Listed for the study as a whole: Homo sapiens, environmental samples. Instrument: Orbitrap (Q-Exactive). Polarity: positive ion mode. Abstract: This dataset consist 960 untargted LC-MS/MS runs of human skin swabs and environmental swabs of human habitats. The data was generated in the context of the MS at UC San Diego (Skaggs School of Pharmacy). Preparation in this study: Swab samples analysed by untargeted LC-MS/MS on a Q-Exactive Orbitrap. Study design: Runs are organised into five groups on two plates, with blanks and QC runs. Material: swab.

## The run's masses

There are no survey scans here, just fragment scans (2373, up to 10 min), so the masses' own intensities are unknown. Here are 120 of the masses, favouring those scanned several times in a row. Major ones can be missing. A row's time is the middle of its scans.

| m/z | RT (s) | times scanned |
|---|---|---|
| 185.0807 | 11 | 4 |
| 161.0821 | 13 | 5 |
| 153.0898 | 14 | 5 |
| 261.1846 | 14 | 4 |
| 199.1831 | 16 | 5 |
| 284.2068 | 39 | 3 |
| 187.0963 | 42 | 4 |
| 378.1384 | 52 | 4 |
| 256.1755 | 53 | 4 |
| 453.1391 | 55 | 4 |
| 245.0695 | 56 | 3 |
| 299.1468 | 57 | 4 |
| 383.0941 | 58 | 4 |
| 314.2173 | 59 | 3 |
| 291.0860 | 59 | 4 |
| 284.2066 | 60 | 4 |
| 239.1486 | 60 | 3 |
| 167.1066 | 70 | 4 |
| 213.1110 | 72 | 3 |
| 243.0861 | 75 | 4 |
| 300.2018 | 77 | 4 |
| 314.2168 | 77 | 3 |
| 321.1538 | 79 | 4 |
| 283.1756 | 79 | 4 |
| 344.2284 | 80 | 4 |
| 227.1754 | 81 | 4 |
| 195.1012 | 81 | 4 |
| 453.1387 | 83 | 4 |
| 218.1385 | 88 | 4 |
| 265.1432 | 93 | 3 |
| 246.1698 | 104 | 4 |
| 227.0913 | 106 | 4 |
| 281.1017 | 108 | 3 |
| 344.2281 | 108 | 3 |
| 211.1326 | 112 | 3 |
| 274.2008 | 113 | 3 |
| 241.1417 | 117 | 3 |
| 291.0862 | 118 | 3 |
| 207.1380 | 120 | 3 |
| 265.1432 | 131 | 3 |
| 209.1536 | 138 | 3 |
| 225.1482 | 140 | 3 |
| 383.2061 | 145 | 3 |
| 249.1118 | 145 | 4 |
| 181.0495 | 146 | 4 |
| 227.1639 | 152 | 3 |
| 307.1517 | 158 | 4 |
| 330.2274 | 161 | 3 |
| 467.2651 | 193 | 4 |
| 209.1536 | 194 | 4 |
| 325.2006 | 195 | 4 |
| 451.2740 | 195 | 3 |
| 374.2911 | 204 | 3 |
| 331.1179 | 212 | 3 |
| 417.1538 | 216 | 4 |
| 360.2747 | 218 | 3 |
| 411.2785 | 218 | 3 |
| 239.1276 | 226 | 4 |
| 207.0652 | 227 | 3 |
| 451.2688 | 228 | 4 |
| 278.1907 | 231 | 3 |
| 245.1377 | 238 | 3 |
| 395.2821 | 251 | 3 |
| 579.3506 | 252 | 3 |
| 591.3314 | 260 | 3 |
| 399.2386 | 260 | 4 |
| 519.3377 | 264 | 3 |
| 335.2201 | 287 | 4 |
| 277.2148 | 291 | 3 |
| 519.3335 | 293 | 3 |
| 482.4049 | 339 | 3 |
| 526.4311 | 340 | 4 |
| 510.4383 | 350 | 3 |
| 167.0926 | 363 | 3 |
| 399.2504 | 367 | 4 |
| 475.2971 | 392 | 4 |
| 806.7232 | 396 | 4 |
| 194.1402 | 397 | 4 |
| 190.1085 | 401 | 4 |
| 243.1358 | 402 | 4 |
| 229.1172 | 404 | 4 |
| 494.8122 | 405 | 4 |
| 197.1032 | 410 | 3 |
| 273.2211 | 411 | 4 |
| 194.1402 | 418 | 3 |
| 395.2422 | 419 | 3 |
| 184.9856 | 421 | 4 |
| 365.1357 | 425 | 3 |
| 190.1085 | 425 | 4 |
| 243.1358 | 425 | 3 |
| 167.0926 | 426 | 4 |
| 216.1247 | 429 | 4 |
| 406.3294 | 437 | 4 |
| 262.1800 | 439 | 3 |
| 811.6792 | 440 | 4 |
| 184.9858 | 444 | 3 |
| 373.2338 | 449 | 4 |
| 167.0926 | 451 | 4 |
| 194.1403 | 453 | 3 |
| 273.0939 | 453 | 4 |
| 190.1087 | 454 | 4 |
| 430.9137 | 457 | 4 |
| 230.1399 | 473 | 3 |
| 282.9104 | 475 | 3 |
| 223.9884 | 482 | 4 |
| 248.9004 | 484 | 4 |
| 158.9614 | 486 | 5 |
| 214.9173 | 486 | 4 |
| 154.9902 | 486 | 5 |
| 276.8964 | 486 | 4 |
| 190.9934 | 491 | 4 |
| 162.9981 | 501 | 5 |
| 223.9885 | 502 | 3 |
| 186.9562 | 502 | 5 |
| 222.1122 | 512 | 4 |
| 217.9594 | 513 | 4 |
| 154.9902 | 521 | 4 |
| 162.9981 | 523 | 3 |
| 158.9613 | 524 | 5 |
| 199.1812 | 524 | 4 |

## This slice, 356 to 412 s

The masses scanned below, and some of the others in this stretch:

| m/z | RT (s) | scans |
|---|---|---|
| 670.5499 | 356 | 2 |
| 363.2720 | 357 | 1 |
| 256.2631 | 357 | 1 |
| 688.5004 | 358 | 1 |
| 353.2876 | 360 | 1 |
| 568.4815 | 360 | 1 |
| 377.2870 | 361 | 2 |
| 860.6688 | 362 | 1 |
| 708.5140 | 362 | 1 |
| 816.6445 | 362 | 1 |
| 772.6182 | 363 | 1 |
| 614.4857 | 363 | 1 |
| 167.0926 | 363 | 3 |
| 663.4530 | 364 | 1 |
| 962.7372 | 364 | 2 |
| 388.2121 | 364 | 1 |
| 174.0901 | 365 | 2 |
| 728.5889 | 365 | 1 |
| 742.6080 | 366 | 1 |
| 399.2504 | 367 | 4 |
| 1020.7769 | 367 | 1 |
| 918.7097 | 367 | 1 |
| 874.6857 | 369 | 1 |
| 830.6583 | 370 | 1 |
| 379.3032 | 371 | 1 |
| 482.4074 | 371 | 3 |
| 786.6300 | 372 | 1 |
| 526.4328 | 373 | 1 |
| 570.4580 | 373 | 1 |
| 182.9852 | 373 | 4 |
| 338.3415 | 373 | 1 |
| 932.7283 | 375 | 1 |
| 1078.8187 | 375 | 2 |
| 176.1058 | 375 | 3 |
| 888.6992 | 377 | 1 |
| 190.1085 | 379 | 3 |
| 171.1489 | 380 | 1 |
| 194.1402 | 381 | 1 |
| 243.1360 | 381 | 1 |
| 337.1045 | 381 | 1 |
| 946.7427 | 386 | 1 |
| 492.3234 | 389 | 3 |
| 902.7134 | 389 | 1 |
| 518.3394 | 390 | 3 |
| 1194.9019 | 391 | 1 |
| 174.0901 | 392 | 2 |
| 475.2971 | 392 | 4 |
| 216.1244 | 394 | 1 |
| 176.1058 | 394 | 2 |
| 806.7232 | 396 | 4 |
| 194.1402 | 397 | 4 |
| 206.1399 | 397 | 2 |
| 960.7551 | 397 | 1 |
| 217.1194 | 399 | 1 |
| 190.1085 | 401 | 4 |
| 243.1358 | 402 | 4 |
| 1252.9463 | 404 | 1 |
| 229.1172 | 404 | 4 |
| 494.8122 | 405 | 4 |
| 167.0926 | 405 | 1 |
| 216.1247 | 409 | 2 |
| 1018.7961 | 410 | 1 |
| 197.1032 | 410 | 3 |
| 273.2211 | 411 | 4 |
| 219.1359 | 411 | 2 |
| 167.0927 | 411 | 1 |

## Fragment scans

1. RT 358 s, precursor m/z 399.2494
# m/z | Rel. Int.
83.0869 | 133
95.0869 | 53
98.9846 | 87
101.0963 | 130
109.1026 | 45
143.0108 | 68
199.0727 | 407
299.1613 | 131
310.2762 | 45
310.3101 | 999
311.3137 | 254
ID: Composition C18H40O7P+; not identified further.

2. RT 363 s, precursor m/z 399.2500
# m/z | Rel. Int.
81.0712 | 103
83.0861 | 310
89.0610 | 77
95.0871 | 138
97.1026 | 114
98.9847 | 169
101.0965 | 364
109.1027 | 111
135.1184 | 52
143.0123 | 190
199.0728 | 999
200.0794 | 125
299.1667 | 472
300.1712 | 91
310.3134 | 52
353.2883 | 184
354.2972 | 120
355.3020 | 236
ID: Likely Tri(butoxyethyl)phosphate, CCCCOCCOP(=O)(OCCOCCCC)OCCOCCCC or a close isomer (C18H39O7P, [M+H]+). A better scan would help confirm this.
Candidates for C18H39O7P [M+H]+, with the chance of each: Tri(butoxyethyl)phosphate, CCCCOCCOP(=O)(OCCOCCCC)OCCOCCCC 48%; tris[2-(2-methylpropoxy)ethyl] phosphate, CC(C)COCCOP(=O)(OCCOCC(C)C)OCCOCC(C)C 3%; something else 49%
Assigned peaks: 199.0728 C6H16O5P+; 101.0965 C6H13O+; 98.9847 H4O4P+; 83.0861 C6H11+

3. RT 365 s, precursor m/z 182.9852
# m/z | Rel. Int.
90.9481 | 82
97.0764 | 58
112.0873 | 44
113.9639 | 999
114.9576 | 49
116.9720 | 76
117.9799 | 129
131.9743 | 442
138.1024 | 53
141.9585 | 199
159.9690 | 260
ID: Likely inorganic or metal-containing ion.

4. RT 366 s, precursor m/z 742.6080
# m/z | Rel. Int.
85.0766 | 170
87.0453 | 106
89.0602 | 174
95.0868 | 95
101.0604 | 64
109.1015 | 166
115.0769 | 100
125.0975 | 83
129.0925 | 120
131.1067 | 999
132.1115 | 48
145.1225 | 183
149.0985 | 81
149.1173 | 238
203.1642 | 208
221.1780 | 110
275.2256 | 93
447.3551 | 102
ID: Small ions: 149.1173 C7H17O3+, 145.1225 C8H17O2+, 131.1067 C7H15O2+, 109.1015 C8H13+, 89.0602 C4H9O2+, 85.0766 C4H9N2+.

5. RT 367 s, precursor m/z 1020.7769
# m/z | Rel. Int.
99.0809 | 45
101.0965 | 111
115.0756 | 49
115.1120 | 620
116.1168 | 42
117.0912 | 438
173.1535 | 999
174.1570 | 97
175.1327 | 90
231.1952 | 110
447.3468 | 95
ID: Tentative composition C52H110NO17+.
Candidates for C52H106O17 [M+NH4]+, with the chance of each: CCCCOCC(C)OCC(C)OCC(C)OCC(C)OCC(C)OCC(C)OCC(C)OCC(C)OCC(C)OCC(C)OCC(C)OCC(C)OCC(C)OCC(C)OCC(C)OCC(C)O 48%; something else 52%
Assigned peaks: 447.3468 C28H47O4+; 231.1952 C13H27O3+; 175.1327 C9H19O3+; 173.1535 C10H21O2+; 117.0912 C6H13O2+; 115.1120 C7H15O+; 115.0756 C6H11O2+; 101.0965 C6H13O+; 99.0809 C6H11O+

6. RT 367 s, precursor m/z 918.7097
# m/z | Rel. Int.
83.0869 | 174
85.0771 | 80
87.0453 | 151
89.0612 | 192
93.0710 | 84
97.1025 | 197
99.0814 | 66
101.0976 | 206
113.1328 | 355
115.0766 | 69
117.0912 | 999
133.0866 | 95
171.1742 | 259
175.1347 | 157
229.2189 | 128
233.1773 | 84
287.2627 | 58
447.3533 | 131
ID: Small ions: 171.1742 C11H23O+, 117.0912 C6H13O2+, 113.1328 C8H17+.

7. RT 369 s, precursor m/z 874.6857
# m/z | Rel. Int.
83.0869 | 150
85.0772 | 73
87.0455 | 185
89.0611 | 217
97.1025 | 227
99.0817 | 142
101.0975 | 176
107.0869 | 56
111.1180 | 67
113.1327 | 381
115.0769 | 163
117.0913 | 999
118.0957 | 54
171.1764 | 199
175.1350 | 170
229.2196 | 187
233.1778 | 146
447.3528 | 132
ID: Tentative composition C45H96NO14+. A better scan would help confirm this.

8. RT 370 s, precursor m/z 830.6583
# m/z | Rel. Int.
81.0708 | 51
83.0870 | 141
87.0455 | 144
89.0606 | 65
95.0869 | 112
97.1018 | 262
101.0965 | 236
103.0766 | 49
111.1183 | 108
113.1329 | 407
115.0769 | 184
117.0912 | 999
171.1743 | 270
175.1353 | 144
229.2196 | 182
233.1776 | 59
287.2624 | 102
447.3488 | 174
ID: Likely formula C43H88O13 ([M+NH4]+, ion C43H92NO13+).
Assigned peaks: 447.3488 C31H45NO+•; 175.1353 C12H17N+•; 171.1743 C11H23O+; 117.0912 C6H13O2+; 113.1329 C8H17+; 101.0965 C6H13O+; 97.1018 C7H13+; 89.0606 C4H9O2+; 81.0708 C6H9+

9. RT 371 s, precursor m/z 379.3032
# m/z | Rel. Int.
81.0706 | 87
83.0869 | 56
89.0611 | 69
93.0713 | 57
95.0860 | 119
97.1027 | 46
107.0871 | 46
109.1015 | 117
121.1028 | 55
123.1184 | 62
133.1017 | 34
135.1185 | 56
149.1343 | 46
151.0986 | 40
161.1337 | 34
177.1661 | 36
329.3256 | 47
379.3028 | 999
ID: Small ions: 109.1015 C8H13+, 95.0860 C7H11+.

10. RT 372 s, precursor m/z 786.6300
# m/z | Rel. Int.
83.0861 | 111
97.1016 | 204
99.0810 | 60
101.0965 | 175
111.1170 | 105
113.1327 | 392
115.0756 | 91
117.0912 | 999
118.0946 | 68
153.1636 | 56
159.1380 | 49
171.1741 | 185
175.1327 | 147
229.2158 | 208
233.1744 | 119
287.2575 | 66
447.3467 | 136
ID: Likely formula C41H84O12 ([M+NH4]+, ion C41H88NO12+).
Candidates for C41H84O12 [M+NH4]+, with the chance of each: CCCCCCCCOCC(C)OCC(C)OCC(C)OCC(C)OCC(C)OCC(C)OCC(C)OCC(C)OCC(C)OCC(C)OCC(C)O (in silico) 12%; something else 88%
Assigned peaks: 287.2575 C17H35O3+; 233.1744 C12H25O4+; 229.2158 C14H29O2+; 175.1327 C9H19O3+; 171.1741 C11H23O+; 159.1380 C9H19O2+; 153.1636 C11H21+; 117.0912 C6H13O2+; 115.0756 C6H11O2+; 113.1327 C8H17+; 111.1170 C8H15+; 101.0965 C6H13O+; 99.0810 C6H11O+; 97.1016 C7H13+; 83.0861 C6H11+

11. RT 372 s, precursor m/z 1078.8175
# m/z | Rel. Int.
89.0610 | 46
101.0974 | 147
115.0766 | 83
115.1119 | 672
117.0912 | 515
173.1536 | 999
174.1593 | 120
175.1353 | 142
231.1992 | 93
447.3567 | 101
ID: Small ions: 173.1536 C10H21O2+, 117.0912 C6H13O2+, 115.1119 C7H15O+.

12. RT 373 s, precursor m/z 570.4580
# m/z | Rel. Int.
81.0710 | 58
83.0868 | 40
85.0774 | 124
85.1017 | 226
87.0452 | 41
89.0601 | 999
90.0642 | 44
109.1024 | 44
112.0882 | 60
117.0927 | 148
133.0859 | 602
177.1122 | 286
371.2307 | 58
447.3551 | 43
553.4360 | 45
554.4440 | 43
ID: Likely formula C29H60O9 ([M+NH4]+, ion C29H64NO9+). Class: Organooxygen compounds. A better scan would help confirm this.
Candidates for C29H60O9 [M+NH4]+, with the chance of each: CCCCCCCCCCCC(C)OCCOCCOCCOCCOCCOCCOCCOCCO 23%; CCCCCCCCCCCCCOCCOCCOCCOCCOCCOCCOCCOCCO 13%; CCCCCCCCCCC(CC)OCCOCCOCCOCCOCCOCCOCCOCCO (in silico) 3%; CCCCCCC(CCCCCC)OCCOCCOCCOCCOCCOCCOCCOCCO (in silico) 3%; something else 58%
Assigned peaks: 177.1122 C8H17O4+; 89.0601 C4H9O2+; 85.1017 C6H13+

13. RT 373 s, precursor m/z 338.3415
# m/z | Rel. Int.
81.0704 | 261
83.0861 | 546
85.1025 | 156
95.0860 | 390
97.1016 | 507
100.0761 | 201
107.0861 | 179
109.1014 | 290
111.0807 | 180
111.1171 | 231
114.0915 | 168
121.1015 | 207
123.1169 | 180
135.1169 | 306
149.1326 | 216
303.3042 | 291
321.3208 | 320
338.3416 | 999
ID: Likely formula C22H43NO ([M+H]+, ion C22H44NO+).
Assigned peaks: 338.3416 precursor; 303.3042 C22H39+ loss of H2O + NH3; 149.1326 C11H17+; 135.1169 C10H15+; 123.1169 C9H15+; 114.0915 C6H12NO+; 111.1171 C8H15+; 111.0807 C7H11O+; 109.1014 C8H13+; 107.0861 C8H11+; 100.0761 C5H10NO+; 97.1016 C7H13+; 95.0860 C7H11+; 83.0861 C6H11+; 81.0704 C6H9+

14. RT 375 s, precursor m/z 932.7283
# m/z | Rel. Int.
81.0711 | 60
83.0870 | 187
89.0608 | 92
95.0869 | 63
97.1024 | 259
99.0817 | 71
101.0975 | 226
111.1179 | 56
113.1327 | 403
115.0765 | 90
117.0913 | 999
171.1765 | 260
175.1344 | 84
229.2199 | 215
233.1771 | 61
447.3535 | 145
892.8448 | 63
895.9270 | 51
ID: Tentative composition C48H102NO15+. A better scan would help confirm this.
Assigned peaks: 117.0913 C6H13O2+; 113.1327 C8H17+

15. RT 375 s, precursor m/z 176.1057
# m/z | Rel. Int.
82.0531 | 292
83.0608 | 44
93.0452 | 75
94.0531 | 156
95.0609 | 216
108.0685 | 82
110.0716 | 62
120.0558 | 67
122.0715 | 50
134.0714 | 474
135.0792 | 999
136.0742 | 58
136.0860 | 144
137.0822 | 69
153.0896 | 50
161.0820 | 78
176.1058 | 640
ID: Small ions: 161.0820 C8H9N4+, 137.0822 C6H9N4+, 134.0714 C7H8N3+, 122.0715 C6H8N3+, 120.0558 C6H6N3+, 110.0716 C5H8N3+.

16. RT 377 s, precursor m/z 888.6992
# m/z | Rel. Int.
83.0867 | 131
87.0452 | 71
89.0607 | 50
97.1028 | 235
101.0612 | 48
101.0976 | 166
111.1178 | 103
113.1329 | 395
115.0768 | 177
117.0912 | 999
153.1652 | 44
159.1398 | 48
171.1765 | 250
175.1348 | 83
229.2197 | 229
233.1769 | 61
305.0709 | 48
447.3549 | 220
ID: Tentative composition C46H98NO14+. A better scan would help confirm this.
Assigned peaks: 305.0709 C8H17O12+; 117.0912 C6H13O2+; 113.1329 C8H17+; 111.1178 C8H15+; 89.0607 C4H9O2+

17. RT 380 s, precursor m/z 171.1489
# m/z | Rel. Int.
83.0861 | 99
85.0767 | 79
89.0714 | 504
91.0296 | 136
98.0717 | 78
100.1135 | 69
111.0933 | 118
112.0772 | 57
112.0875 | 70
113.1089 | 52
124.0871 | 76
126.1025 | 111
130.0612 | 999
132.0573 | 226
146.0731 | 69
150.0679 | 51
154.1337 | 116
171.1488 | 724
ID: Tentative composition C9H19N2O+. This spectrum alone may not be enough to confirm it.

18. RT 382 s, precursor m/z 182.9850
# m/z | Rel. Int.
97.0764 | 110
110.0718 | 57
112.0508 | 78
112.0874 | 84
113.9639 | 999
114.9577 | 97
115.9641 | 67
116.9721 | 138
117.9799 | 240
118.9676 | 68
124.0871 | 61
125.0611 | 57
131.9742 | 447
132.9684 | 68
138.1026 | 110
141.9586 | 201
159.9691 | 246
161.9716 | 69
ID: Likely inorganic or metal-containing ion.

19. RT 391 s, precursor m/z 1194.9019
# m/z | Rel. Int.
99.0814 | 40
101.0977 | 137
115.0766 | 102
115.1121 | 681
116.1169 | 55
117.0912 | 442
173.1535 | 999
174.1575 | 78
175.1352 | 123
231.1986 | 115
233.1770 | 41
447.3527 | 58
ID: Small ions: 173.1535 C10H21O2+, 117.0912 C6H13O2+, 115.1121 C7H15O+.

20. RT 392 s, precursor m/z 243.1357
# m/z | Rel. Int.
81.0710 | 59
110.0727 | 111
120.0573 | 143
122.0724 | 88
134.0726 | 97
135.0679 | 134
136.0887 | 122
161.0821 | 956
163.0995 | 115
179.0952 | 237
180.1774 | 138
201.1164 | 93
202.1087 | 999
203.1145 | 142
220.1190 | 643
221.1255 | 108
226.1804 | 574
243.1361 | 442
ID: Composition C12H15N6+; not identified further. Another ion of the same compound would help confirm this.

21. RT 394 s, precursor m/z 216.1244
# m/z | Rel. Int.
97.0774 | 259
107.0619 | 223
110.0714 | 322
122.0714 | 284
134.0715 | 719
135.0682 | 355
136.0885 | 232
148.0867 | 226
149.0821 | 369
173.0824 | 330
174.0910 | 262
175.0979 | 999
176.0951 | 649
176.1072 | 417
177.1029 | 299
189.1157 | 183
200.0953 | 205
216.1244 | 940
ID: Tentative composition C11H14N5+. This spectrum alone may not be enough to confirm it.

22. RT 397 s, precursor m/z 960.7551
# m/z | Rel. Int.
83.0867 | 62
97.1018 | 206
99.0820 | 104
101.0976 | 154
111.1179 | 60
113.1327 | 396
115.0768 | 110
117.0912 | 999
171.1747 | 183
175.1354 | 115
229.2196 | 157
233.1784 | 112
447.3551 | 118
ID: Likely formula C50H102O15 ([M+NH4]+, ion C50H106NO15+). A better scan would help confirm this.
Assigned peaks: 233.1784 C15H23NO+•; 175.1354 C12H17N+•; 171.1747 C11H23O+; 117.0912 C6H13O2+; 113.1327 C8H17+; 97.1018 C7H13+

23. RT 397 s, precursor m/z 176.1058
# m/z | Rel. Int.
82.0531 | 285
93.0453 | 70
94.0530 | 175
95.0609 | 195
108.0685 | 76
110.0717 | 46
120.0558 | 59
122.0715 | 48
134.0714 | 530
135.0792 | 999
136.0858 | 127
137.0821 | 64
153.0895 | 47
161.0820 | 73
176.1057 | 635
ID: Small ions: 161.0820 C8H9N4+, 137.0821 C6H9N4+, 134.0714 C7H8N3+, 120.0558 C6H6N3+.

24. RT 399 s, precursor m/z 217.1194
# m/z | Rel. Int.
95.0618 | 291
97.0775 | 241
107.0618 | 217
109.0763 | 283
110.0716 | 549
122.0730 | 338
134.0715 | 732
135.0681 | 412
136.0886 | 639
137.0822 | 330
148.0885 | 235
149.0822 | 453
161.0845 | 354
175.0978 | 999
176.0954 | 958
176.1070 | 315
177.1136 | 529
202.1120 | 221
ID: Small ions: 149.0822 C7H9N4+, 137.0822 C6H9N4+, 134.0715 C7H8N3+, 110.0716 C5H8N3+, 109.0763 C6H9N2+.

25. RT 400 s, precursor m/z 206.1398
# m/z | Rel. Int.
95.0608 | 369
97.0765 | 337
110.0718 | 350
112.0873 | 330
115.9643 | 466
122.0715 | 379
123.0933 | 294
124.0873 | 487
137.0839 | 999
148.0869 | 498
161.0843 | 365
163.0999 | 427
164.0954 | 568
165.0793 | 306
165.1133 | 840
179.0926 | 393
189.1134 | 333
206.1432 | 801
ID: Mass differences fit NH3 to 189.1134. Small ions: 165.1133 C8H13N4+, 148.0869 C8H10N3+, 124.0873 C6H10N3+, 122.0715 C6H8N3+, 112.0873 C5H10N3+, 97.0765 C5H9N2+, 95.0608 C5H7N2+.

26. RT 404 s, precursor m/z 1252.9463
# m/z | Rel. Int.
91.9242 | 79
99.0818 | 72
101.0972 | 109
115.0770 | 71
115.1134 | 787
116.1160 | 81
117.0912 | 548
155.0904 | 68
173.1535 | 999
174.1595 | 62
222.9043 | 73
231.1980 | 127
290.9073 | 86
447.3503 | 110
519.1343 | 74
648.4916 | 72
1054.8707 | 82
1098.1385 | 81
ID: Small ions: 173.1535 C10H21O2+, 117.0912 C6H13O2+.

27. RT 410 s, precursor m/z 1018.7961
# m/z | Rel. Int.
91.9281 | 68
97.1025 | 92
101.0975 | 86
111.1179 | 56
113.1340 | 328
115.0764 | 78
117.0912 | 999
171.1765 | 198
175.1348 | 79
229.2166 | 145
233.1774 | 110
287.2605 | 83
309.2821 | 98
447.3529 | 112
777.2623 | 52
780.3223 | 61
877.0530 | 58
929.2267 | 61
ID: Tentative composition C53H112NO16+. A better scan would help confirm this.
Assigned peaks: 233.1774 C15H23NO+•; 229.2166 C14H29O2+; 117.0912 C6H13O2+

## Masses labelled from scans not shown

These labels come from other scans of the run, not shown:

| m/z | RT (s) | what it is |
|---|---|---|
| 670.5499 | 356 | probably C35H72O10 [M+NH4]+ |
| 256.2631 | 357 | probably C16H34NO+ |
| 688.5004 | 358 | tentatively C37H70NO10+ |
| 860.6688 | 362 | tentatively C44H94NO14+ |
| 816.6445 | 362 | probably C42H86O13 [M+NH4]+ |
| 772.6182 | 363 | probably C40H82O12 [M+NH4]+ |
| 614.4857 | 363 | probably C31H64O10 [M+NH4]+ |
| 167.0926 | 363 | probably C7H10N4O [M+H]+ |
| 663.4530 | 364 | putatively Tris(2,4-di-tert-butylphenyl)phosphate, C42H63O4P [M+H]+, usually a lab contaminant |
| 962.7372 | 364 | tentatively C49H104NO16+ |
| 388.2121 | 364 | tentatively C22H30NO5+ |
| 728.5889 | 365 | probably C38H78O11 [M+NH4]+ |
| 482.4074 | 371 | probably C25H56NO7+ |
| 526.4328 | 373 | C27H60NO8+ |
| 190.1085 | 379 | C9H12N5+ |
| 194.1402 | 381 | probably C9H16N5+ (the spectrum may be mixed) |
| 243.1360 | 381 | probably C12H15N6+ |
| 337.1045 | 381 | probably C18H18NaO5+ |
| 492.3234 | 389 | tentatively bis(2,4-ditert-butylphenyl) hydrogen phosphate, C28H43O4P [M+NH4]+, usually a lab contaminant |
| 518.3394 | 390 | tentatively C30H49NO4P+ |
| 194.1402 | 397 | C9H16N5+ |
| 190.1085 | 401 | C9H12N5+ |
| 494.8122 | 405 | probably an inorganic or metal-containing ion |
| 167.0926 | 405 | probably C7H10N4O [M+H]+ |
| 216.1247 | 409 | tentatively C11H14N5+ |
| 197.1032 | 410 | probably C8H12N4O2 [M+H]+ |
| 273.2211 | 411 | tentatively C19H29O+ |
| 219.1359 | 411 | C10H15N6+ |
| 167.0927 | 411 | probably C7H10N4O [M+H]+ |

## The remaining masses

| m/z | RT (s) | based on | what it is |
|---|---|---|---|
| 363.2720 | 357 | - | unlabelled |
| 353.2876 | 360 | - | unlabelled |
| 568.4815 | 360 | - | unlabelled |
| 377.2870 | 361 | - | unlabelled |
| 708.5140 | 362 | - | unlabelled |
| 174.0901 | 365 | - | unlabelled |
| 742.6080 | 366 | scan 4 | unlabelled |
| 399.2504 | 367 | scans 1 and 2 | likely Tri(butoxyethyl)phosphate or an isomer, C18H39O7P [M+H]+, usually a lab contaminant |
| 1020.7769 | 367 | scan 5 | tentatively C52H110NO17+ |
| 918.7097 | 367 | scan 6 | unlabelled |
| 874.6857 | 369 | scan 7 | tentatively C45H96NO14+ |
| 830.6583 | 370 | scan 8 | probably C43H88O13 [M+NH4]+ |
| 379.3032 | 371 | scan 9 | unlabelled |
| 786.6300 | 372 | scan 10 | probably C41H84O12 [M+NH4]+ |
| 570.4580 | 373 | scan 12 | probably C29H60O9 [M+NH4]+ |
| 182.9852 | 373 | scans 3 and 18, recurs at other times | probably an inorganic or metal-containing ion (perhaps background, or a peak's tail) |
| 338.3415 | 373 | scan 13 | probably C22H43NO [M+H]+ |
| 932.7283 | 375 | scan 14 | tentatively C48H102NO15+ |
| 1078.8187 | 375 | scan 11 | unlabelled |
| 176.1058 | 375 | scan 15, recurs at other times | unlabelled (perhaps background, or a peak's tail) |
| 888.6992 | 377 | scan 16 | tentatively C46H98NO14+ |
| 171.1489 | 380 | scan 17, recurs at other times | tentatively C9H19N2O+ (perhaps background, or a peak's tail) |
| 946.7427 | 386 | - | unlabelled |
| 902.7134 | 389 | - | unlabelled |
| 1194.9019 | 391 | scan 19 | unlabelled |
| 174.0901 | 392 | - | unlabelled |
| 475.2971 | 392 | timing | probably [M+H]+ of the molecule that gives 492.3234 (C28H43O4P), usually a lab contaminant |
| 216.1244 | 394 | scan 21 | tentatively C11H14N5+ |
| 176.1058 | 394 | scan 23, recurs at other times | unlabelled (perhaps background, or a peak's tail) |
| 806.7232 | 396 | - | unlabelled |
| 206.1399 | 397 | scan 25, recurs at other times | unlabelled (perhaps background, or a peak's tail) |
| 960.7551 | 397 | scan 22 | probably C50H102O15 [M+NH4]+ |
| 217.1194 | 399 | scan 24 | unlabelled |
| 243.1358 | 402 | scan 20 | probably C12H15N6+ |
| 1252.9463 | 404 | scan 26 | unlabelled |
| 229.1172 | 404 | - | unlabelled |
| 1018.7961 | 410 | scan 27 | tentatively C53H112NO16+ |

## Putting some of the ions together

- At 389 s, 2 masses probably come from one molecule, tentatively bis(2,4-ditert-butylphenyl) hydrogen phosphate (C28H43O4P), usually a lab contaminant: 492.3234 [M+NH4]+ and 475.2971 [M+H]+.